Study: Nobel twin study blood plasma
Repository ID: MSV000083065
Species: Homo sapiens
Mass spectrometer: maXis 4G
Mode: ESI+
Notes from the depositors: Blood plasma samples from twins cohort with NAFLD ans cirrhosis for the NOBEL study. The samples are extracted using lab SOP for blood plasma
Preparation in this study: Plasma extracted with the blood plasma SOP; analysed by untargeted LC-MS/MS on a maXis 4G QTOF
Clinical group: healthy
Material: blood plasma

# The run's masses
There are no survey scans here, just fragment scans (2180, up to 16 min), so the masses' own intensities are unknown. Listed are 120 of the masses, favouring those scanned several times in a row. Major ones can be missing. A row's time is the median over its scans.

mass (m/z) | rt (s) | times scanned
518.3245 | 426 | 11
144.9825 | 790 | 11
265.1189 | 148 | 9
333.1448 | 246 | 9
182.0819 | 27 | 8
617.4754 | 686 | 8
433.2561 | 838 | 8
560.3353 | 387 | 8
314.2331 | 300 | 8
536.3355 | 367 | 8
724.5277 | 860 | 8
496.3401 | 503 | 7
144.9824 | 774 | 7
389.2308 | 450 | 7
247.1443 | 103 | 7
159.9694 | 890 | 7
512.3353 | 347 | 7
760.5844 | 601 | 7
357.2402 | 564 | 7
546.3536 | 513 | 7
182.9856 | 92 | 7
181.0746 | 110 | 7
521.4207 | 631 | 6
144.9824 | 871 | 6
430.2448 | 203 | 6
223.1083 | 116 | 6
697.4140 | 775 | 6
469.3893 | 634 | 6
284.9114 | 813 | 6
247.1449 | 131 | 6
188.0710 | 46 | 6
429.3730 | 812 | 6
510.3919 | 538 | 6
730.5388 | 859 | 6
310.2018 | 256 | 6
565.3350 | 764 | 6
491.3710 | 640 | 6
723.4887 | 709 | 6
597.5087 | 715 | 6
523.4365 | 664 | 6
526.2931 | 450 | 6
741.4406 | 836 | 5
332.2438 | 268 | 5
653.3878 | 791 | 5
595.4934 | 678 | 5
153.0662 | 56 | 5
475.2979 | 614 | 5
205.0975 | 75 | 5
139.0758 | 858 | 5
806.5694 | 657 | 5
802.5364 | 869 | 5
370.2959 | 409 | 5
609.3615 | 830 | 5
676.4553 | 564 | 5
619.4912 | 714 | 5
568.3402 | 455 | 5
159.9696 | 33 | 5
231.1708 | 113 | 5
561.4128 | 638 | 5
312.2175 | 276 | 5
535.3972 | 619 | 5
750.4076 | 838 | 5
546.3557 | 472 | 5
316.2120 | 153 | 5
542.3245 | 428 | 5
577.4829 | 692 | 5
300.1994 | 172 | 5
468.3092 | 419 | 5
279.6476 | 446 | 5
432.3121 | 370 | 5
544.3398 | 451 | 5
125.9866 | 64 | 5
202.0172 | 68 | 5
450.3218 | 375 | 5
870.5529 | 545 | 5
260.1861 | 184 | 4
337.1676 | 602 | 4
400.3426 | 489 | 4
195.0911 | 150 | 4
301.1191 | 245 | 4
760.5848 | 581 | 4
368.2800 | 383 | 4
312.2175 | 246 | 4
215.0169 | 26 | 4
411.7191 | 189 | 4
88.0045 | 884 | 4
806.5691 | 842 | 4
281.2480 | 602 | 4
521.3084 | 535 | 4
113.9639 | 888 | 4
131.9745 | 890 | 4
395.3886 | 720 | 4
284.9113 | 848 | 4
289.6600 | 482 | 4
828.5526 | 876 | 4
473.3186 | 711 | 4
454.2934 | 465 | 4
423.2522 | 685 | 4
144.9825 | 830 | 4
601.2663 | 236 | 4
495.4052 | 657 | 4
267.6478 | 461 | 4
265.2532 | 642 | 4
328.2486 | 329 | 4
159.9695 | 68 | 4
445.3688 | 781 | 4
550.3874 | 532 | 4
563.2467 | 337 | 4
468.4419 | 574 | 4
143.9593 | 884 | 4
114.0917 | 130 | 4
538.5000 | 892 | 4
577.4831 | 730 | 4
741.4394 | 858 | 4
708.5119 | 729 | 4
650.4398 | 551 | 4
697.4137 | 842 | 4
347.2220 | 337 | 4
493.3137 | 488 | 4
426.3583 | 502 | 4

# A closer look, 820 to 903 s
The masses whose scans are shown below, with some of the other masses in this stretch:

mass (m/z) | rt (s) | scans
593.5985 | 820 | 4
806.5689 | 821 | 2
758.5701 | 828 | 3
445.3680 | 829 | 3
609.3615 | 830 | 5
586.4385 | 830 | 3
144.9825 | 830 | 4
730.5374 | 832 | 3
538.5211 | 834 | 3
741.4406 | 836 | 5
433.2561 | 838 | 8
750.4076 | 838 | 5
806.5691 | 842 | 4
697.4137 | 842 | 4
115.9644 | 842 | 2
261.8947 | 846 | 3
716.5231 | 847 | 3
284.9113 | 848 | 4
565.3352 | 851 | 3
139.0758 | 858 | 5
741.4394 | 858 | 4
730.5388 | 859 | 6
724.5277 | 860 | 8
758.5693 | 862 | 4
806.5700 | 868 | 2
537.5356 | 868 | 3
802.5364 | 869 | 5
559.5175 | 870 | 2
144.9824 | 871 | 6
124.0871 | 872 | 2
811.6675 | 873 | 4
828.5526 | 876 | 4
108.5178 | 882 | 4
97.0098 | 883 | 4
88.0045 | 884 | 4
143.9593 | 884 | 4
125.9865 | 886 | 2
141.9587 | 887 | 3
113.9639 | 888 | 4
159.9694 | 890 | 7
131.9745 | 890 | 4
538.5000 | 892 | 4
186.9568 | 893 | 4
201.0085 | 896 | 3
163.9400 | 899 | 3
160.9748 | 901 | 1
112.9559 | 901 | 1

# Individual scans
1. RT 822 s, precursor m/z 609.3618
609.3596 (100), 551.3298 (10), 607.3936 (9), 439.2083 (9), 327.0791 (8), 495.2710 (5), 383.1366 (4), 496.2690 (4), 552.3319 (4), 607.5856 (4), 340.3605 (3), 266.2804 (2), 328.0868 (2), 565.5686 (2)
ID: No formula scored well. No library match.

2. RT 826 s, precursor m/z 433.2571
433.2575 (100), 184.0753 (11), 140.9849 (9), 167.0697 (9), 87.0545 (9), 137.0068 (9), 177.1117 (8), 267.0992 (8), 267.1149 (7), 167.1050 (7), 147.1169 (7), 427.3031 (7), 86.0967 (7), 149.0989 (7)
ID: Small ions: 147.1169 C11H15+, 86.0967 C5H12N+. No formula scored well. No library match.

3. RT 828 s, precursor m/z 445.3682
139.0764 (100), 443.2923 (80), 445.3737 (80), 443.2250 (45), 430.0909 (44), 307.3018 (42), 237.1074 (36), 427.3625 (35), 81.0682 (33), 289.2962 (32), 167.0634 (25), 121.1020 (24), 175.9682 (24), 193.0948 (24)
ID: Small ions: 139.0764 C8H11O2+, 121.1020 C9H13+. No formula scored well. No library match.

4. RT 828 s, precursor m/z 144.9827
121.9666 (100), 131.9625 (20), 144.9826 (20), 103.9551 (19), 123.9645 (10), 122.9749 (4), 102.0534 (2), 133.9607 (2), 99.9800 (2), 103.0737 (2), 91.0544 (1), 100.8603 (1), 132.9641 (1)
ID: Likely inorganic or metal-containing ion. Estimated probability 0.80.

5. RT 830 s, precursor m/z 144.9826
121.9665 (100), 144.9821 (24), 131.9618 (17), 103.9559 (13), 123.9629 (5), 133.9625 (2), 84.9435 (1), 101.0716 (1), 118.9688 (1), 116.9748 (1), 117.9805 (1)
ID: Likely inorganic or metal-containing ion. Estimated probability 0.80.

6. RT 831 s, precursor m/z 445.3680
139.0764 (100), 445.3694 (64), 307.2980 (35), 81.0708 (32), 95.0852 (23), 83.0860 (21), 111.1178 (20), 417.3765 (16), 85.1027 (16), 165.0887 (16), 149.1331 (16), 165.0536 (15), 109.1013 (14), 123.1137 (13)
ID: The ion is C29H49O3+. This scan alone may not settle the call. Estimated probability 0.95.
Chance of each structure for C29H48O3 [M+H]+: Fruticoside A, C=C(CCC(CO)C1CCC2C3=CCC4C(C)C(O)C(O)CC4(C)C3CCC21C)C(C)C, p=0.13; none of these, p=0.87
Assigned peaks: 81.0708: C6H9+; 83.0860: C6H11+; 95.0852: C7H11+; 109.1013: C8H13+; 111.1178: C8H15+; 139.0764: C8H11O2+; 149.1331: C11H17+; 445.3694: C29H49O3+ precursor

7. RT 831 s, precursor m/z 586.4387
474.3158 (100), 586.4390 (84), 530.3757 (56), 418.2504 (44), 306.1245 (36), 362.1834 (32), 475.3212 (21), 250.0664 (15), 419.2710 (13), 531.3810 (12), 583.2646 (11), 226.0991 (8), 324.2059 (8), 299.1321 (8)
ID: Likely formula C36H60NO3P ([M+H]+, ion C36H61NO3P+). Estimated probability 0.79. Likely class: Benzene and substituted derivatives.
Chance of each structure for C36H60NO3P [M+H]+: CCCCN(CCCC)P(=O)(Oc1ccc(C(C)(C)C)cc1C(C)(C)C)Oc1ccc(C(C)(C)C)cc1C(C)(C)C (in silico), p=0.11; CC(C)(C)c1cc(C(C)(C)C)c(OP(N)(=O)Oc2c(C(C)(C)C)cc(C(C)(C)C)cc2C(C)(C)C)c(C(C)(C)C)c1 (in silico), p=0.03; none of these, p=0.86
Assigned peaks: 306.1245: C16H21NO3P+; 418.2504: C24H37NO3P+; 419.2710: C25H40O3P+; 474.3158: C28H45NO3P+; 530.3757: C32H53NO3P+; 586.4390: C36H61NO3P+ precursor

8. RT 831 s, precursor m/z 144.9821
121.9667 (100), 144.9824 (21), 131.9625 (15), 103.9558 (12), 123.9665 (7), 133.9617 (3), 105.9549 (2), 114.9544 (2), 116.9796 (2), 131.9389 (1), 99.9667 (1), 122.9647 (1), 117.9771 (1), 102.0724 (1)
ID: Likely inorganic or metal-containing ion. Estimated probability 0.80.

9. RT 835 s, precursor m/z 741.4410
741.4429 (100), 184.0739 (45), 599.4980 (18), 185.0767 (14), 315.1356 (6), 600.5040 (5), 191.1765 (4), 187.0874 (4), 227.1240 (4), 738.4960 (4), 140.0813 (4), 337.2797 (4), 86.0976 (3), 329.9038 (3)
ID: Likely siloxane background ion. This scan alone may not settle the call. Estimated probability 0.93.

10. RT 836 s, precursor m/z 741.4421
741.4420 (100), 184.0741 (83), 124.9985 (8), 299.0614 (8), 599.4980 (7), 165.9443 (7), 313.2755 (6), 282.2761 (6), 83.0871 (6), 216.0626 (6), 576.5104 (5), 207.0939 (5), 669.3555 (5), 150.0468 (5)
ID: Likely siloxane background ion. This scan alone may not settle the call. Estimated probability 0.93.

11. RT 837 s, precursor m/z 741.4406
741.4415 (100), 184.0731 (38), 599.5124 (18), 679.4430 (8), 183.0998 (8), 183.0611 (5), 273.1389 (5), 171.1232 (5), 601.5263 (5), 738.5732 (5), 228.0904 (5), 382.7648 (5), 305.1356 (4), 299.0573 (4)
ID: Likely siloxane background ion. This scan alone may not settle the call. Estimated probability 0.93.

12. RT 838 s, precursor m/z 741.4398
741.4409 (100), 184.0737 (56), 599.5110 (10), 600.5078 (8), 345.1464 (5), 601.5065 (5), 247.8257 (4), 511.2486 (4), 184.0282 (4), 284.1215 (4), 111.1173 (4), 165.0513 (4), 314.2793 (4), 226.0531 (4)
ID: Likely siloxane background ion. This scan alone may not settle the call. Estimated probability 0.93.

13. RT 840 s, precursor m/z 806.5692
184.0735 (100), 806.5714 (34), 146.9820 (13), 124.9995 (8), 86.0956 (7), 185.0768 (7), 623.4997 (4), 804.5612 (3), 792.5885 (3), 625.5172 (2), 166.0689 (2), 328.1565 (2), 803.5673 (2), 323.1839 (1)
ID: Likely formula C46H80NO8P ([M+H]+, ion C46H81NO8P+). This scan alone may not settle the call. Estimated probability 0.88.
Assigned peaks: 86.0956: C5H12N+; 124.9995: C2H6O4P+; 184.0735: C5H15NO4P+; 806.5714: C46H81NO8P+ precursor

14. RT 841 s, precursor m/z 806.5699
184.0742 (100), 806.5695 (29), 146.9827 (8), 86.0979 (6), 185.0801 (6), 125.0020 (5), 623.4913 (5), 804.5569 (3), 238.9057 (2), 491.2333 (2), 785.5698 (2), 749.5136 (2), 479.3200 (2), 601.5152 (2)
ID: A weak lead: PC 38:6, C46H80NO8P, [M+H]+. This scan alone may not settle the call. Estimated probability 0.69.
Assigned peaks: 184.0742: C5H15NO4P+; 806.5695: C46H81NO8P+ precursor

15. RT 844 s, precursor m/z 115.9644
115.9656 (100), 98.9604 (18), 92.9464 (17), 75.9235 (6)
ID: Likely inorganic or metal-containing ion. This scan alone may not settle the call. Estimated probability 0.75.

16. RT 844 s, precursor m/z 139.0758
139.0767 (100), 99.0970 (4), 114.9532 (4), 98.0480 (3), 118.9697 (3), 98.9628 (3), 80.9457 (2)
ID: Best ion formula, uncertain: C8H11O2+.

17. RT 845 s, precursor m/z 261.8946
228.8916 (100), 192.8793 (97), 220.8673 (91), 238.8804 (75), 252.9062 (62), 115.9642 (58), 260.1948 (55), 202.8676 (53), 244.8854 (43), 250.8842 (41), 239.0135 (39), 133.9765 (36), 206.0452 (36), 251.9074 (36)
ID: Likely inorganic or metal-containing ion. Estimated probability 0.65.

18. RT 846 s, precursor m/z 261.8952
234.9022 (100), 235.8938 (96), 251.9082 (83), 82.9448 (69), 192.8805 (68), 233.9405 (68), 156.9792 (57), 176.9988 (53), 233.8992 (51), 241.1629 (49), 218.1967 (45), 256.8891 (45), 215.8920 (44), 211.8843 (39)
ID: Likely inorganic or metal-containing ion. Estimated probability 0.65.

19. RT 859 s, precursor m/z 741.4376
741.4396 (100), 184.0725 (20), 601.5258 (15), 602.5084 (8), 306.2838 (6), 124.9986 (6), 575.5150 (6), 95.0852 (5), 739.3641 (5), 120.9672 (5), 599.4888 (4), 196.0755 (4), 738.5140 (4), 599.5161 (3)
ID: Small ions: 95.0852 C7H11+. No formula scored well. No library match.

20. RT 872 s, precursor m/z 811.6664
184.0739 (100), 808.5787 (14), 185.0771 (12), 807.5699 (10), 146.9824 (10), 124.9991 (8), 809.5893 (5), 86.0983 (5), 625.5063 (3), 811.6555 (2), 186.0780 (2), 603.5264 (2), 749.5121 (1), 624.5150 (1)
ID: Likely formula C47H91N2O6P ([M+H]+, ion C47H92N2O6P+). Estimated probability 0.98. Likely class: Sphingolipids.
Assigned peaks: 184.0739: C5H15NO4P+

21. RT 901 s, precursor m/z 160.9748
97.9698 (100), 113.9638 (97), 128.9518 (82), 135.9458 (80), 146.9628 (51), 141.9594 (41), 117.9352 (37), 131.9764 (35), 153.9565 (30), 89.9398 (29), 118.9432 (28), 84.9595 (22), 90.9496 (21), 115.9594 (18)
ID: Likely inorganic or metal-containing ion. Estimated probability 0.65.

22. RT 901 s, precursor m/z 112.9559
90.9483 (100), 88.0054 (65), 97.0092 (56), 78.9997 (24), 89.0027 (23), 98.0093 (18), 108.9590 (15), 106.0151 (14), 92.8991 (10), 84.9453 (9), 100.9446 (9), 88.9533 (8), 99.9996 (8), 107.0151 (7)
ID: Best ion formula, uncertain: C2H3Cl2O+. Possibly formed in the source. Some main peaks are unassigned, so the spectrum may be mixed.

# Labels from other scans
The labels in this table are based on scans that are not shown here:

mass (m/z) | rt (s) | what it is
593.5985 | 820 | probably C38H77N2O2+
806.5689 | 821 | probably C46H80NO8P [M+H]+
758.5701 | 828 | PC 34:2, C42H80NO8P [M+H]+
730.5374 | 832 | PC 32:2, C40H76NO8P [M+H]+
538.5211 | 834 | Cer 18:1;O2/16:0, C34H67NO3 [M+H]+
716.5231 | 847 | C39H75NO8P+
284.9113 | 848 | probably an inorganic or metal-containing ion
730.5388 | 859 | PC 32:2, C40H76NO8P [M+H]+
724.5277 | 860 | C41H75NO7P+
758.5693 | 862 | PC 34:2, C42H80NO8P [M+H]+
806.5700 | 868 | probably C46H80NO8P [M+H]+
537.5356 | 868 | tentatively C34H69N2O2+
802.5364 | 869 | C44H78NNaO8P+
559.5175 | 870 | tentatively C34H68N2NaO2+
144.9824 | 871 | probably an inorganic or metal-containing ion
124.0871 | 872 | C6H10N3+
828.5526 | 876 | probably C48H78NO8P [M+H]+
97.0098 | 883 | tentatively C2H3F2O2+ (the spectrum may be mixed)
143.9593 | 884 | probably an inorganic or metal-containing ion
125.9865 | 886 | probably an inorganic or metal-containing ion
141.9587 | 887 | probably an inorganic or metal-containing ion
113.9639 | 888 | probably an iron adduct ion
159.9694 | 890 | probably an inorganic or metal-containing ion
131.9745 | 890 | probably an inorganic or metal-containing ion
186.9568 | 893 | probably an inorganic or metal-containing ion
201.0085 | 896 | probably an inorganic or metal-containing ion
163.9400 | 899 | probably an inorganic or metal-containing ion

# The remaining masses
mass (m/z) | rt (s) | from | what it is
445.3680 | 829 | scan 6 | probably C29H49O3+
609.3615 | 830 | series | likely a PEG-type polymer or detergent, in a series 44.026 Da apart in neutral mass
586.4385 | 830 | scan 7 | probably C36H60NO3P [M+H]+
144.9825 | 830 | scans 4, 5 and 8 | probably an inorganic or metal-containing ion
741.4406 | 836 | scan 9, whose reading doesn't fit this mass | likely a PEG-type polymer or detergent, in a series 44.026 Da apart in neutral mass
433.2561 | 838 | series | likely a PEG-type polymer or detergent, in a series 44.026 Da apart in neutral mass
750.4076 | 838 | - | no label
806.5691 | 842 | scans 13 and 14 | tentatively PC 38:6, C46H80NO8P [M+H]+
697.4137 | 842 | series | likely a PEG-type polymer or detergent, in a series 44.026 Da apart in neutral mass
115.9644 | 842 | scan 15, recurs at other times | probably an inorganic or metal-containing ion (perhaps background, or a peak's tail)
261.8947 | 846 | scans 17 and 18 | probably an inorganic or metal-containing ion
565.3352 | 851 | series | likely a PEG-type polymer or detergent, in a series 44.026 Da apart in neutral mass
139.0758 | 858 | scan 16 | tentatively C8H11O2+
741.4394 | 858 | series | likely a PEG-type polymer or detergent, in a series 44.026 Da apart in neutral mass
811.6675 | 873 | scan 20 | probably C47H91N2O6P [M+H]+
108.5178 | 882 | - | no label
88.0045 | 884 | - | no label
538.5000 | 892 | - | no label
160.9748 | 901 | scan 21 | probably an inorganic or metal-containing ion
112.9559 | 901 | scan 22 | tentatively C2H3Cl2O+ (the spectrum may be mixed)